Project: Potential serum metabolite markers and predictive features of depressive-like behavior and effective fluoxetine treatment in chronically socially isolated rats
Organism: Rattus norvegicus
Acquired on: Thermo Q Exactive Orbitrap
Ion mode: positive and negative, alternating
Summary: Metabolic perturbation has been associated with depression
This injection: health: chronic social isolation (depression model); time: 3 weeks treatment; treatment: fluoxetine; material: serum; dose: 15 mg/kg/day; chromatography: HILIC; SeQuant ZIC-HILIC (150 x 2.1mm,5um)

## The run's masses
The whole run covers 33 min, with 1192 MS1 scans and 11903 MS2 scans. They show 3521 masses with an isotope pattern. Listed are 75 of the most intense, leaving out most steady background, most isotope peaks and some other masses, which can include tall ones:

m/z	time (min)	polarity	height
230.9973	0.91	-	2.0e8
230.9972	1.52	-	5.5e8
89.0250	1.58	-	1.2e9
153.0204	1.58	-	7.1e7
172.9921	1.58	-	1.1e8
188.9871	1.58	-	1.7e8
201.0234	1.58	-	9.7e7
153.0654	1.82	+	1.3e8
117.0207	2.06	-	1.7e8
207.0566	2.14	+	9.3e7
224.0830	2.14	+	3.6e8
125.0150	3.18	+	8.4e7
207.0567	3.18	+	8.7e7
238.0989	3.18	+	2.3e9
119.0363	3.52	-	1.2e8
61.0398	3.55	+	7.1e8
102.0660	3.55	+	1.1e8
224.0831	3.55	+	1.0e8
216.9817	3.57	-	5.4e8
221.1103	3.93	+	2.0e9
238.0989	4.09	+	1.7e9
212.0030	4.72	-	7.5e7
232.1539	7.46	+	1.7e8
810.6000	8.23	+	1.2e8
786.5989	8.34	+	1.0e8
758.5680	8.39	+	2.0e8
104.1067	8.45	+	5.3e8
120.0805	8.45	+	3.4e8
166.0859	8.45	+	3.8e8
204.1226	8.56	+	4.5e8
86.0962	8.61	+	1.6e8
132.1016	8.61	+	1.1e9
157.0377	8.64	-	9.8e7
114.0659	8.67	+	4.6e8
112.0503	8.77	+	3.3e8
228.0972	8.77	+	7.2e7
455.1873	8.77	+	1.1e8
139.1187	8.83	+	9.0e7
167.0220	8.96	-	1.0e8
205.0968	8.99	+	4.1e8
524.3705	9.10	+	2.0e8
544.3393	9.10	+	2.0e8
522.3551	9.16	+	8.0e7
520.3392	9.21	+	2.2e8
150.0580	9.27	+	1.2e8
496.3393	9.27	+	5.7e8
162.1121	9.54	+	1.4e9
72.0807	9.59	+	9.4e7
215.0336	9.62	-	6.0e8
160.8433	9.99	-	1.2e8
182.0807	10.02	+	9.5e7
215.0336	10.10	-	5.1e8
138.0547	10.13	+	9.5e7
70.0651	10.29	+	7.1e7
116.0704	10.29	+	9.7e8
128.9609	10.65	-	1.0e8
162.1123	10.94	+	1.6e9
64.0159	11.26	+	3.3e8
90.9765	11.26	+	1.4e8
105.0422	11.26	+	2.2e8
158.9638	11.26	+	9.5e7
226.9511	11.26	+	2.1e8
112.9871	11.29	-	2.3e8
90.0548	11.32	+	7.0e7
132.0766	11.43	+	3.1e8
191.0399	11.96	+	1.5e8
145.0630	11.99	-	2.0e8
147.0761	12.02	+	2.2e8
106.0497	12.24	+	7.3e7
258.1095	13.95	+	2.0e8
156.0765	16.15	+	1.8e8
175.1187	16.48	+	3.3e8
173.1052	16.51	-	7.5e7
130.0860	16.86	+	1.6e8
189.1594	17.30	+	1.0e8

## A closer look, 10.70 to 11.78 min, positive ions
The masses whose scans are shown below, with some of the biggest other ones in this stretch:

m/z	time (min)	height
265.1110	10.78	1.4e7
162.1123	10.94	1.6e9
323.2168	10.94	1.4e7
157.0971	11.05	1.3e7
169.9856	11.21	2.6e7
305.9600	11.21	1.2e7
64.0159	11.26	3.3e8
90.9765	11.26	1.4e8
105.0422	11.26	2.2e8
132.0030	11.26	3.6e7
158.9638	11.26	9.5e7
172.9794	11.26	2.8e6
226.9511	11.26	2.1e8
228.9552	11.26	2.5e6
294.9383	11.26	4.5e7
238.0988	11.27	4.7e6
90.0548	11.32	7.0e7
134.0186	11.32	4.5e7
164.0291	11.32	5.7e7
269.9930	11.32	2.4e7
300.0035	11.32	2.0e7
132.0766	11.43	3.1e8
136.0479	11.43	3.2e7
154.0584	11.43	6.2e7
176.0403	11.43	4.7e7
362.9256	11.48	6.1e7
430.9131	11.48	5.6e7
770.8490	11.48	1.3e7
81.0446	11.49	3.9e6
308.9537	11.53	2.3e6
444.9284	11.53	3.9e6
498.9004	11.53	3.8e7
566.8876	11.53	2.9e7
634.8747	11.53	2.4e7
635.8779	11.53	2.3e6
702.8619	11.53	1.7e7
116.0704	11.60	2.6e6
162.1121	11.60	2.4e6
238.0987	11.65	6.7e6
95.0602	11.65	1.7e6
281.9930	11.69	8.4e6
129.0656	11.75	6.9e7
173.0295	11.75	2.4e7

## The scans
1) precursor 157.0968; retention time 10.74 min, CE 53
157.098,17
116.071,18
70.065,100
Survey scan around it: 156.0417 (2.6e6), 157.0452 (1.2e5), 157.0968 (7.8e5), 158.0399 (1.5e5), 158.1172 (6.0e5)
Ion C7H13N2O2+, likely [M+H]+ of C7H12N2O2; structure open. Likely class: Carboxylic acids and derivatives.
Peak formulas, by exact mass: 70.065 C4H8N+; 116.071 C5H10NO2+; 157.098 precursor

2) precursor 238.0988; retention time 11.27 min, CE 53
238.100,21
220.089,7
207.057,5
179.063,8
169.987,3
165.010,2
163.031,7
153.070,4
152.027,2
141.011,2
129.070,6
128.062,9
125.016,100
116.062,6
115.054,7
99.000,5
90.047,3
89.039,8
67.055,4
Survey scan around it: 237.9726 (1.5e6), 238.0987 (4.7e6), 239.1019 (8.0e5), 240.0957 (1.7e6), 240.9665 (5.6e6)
[M+H]+ of Ketamine (C13H16ClNO); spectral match. CNC1(c2ccccc2Cl)CCCCC1=O. Compound class: Benzenoids > Benzene and substituted derivatives.
Peak formulas, by exact mass: 67.055 C5H7+; 89.039 C7H5+; 99.000 C5H4Cl+; 115.054 C9H7+; 125.016 C7H6Cl+ chlorobenzyl; 129.070 C10H9+; 141.011 C7H6ClO+; 152.027 C8H7ClN+; 163.031 C10H8Cl+; 165.010 C9H6ClO+; 238.100 precursor

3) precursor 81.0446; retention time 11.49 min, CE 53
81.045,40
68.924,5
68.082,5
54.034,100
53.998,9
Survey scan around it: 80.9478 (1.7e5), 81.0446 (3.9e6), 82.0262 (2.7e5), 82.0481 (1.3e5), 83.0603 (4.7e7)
Ion C4H5N2+, likely [M+H]+ of C4H4N2; structure open.
Peak formulas, by exact mass: 54.034 C3H4N+; 81.045 precursor
Chance of each structure for C4H4N2 [M+H]+: Pyrimidine, c1cncnc1, p=0.37; Pyrazine, c1cnccn1, p=0.25; Pyridazine, c1ccnnc1, p=0.08; not listed, p=0.30

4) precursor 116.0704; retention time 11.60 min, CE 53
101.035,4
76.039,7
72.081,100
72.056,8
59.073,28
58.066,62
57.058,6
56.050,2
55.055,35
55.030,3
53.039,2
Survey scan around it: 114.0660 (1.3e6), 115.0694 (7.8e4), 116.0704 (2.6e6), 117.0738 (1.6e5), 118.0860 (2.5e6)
The ion is C5H10NO2+.
Peak formulas, by exact mass: 55.055 C4H7+; 58.066 C3H8N+; 72.081 C4H10N+; 76.039 C2H6NO2+

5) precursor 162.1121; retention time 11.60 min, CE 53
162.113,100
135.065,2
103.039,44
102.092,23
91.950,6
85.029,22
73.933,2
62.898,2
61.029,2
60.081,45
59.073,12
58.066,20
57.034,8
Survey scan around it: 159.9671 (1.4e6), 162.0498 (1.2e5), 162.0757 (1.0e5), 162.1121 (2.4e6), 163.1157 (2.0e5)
The ion is C7H16NO3+. Likely class: Organonitrogen compounds.
Peak formulas, by exact mass: 57.034 C3H5O+; 58.066 C3H8N+; 60.081 C3H10N+; 61.029 C2H5O2+; 85.029 C4H5O2+; 102.092 C5H12NO+; 103.039 C4H7O3+; 162.113 precursor

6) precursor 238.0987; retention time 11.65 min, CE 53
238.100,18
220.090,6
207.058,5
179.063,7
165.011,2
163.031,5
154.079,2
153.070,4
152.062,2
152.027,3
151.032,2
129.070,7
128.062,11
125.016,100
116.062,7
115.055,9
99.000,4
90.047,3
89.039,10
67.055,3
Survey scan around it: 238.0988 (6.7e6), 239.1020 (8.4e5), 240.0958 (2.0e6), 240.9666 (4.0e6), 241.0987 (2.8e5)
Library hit: Ketamine; C13H16ClNO; [M+H]+; O=C1CCCCC1(NC)c1ccccc1Cl.
Peak formulas, by exact mass: 67.055 C5H7+; 89.039 C7H5+; 99.000 C5H4Cl+; 115.055 C9H7+; 125.016 C7H6Cl+ chlorobenzyl; 128.062 C10H8+•; 129.070 C10H9+; 151.032 C9H8Cl+; 152.027 C8H7ClN+; 163.031 C10H8Cl+; 165.011 C9H6ClO+; 238.100 precursor

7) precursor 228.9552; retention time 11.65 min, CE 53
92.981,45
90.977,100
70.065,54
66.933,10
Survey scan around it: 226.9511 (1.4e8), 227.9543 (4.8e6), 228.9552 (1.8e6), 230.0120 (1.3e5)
Likely inorganic or metal-containing ion.

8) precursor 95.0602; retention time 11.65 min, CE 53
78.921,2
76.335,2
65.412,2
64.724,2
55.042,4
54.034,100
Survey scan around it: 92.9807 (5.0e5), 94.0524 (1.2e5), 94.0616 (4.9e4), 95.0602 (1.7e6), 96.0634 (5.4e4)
The ion is C5H7N2+.
Peak formulas, by exact mass: 54.034 C3H4N+

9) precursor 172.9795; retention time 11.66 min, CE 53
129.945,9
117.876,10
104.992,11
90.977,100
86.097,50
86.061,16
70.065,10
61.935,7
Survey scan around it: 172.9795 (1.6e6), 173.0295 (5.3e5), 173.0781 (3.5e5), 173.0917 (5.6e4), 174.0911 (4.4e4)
Likely salt cluster ion: C3H4O4Na3+.

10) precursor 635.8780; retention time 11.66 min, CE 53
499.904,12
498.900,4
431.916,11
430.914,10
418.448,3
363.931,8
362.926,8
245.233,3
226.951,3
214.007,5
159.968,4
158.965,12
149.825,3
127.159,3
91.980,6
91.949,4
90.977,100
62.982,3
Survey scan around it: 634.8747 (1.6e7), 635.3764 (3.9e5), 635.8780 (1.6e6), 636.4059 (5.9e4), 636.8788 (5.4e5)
Likely inorganic or metal-containing ion.

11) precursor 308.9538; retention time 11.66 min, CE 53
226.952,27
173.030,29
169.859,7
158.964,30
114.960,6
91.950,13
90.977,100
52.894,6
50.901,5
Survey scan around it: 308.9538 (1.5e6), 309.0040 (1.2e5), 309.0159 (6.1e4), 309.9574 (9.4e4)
Likely inorganic or metal-containing ion.

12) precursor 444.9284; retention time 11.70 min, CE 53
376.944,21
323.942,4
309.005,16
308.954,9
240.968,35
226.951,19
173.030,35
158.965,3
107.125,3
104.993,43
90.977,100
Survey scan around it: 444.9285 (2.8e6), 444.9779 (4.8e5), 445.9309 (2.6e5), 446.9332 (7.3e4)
Likely inorganic or metal-containing ion.

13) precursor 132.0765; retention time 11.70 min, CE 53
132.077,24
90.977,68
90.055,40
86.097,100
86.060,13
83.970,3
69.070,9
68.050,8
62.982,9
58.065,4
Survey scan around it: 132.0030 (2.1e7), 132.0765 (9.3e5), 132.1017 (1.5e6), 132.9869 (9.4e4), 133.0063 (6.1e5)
The ion is C4H10N3O2+. A better scan would help confirm this. Much of the strong signal is not assigned to this ion. The spectrum may be mixed.

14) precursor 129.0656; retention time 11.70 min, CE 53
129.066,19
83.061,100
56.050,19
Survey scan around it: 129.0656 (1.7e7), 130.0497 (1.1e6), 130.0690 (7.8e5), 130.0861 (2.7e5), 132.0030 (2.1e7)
Ion C5H9N2O2+, likely [M+H]+ of C5H8N2O2; structure open. Likely class: Carboxylic acids and derivatives.
Peak formulas, by exact mass: 56.050 C3H6N+; 83.061 C4H7N2+; 129.066 precursor
Chance of each structure for C5H8N2O2 [M+H]+: 1,2,5,6-tetrahydropyrimidine-6-carboxylic acid, O=C(O)C1CC=NCN1, p=0.10; 1,4,5,6-tetrahydropyridazine-6-carboxylic acid, O=C(O)C1CCC=NN1, p=0.07; 2-Amino-4-cyanobutanoic acid, N#CCCC(N)C(=O)O, p=0.05; not listed, p=0.78

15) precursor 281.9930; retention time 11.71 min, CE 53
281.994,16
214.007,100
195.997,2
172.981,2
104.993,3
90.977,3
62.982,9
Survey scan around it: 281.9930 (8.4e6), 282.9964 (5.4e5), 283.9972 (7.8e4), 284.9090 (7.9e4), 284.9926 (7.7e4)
Likely salt cluster ion: C6H8NO6Na4+.

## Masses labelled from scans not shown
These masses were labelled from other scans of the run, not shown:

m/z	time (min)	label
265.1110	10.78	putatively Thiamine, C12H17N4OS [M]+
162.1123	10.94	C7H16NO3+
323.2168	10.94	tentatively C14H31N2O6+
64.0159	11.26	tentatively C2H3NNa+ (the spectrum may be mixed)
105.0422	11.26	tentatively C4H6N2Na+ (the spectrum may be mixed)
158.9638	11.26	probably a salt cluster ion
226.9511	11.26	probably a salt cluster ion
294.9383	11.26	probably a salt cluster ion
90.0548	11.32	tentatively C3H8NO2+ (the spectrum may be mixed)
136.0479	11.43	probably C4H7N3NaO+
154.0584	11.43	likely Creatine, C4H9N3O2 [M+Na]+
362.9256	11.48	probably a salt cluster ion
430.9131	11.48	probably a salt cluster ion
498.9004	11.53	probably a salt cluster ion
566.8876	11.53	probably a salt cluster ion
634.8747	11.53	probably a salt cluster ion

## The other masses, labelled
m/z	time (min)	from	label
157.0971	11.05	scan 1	probably C7H12N2O2 [M+H]+
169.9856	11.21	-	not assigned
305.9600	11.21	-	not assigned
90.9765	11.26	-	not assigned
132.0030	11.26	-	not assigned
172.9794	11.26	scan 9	probably a salt cluster ion
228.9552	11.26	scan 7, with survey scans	probably an isotope peak of 226.9511
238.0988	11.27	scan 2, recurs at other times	putatively Ketamine, C13H16ClNO [M+H]+ (perhaps background, or a peak's tail)
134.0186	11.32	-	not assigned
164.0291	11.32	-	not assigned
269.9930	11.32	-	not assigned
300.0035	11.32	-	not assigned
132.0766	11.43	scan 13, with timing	probably [M+H]+ of the molecule that gives 154.0584 (likely Creatine)
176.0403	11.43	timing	probably [M+2Na-H]+ of the molecule that gives 154.0584 (likely Creatine)
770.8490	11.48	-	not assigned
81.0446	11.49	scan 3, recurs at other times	probably C4H4N2 [M+H]+ (perhaps background, or a peak's tail)
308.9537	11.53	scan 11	probably an inorganic or metal-containing ion
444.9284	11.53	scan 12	probably an inorganic or metal-containing ion
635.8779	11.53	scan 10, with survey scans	probably an isotope peak of 634.8747
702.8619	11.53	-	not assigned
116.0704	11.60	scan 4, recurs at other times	C5H10NO2+ (perhaps background, or a peak's tail)
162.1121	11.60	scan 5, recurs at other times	C7H16NO3+ (perhaps background, or a peak's tail)
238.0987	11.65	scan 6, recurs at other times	putatively Ketamine, C13H16ClNO [M+H]+ (perhaps background, or a peak's tail)
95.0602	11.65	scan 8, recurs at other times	C5H7N2+ (perhaps background, or a peak's tail)
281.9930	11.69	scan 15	probably a salt cluster ion
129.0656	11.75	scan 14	probably C5H8N2O2 [M+H]+
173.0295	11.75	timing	probably [M+2Na-H]+ of the molecule that gives 129.0656 (C5H8N2O2)

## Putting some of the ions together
- At 11.43 min, 3 masses probably come from one molecule, likely Creatine (C4H9N3O2): 154.0584 [M+Na]+, 132.0766 [M+H]+ and 176.0403 [M+2Na-H]+.
- At 11.75 min, 2 masses probably come from one molecule, C5H8N2O2: 129.0656 [M+H]+ and 173.0295 [M+2Na-H]+.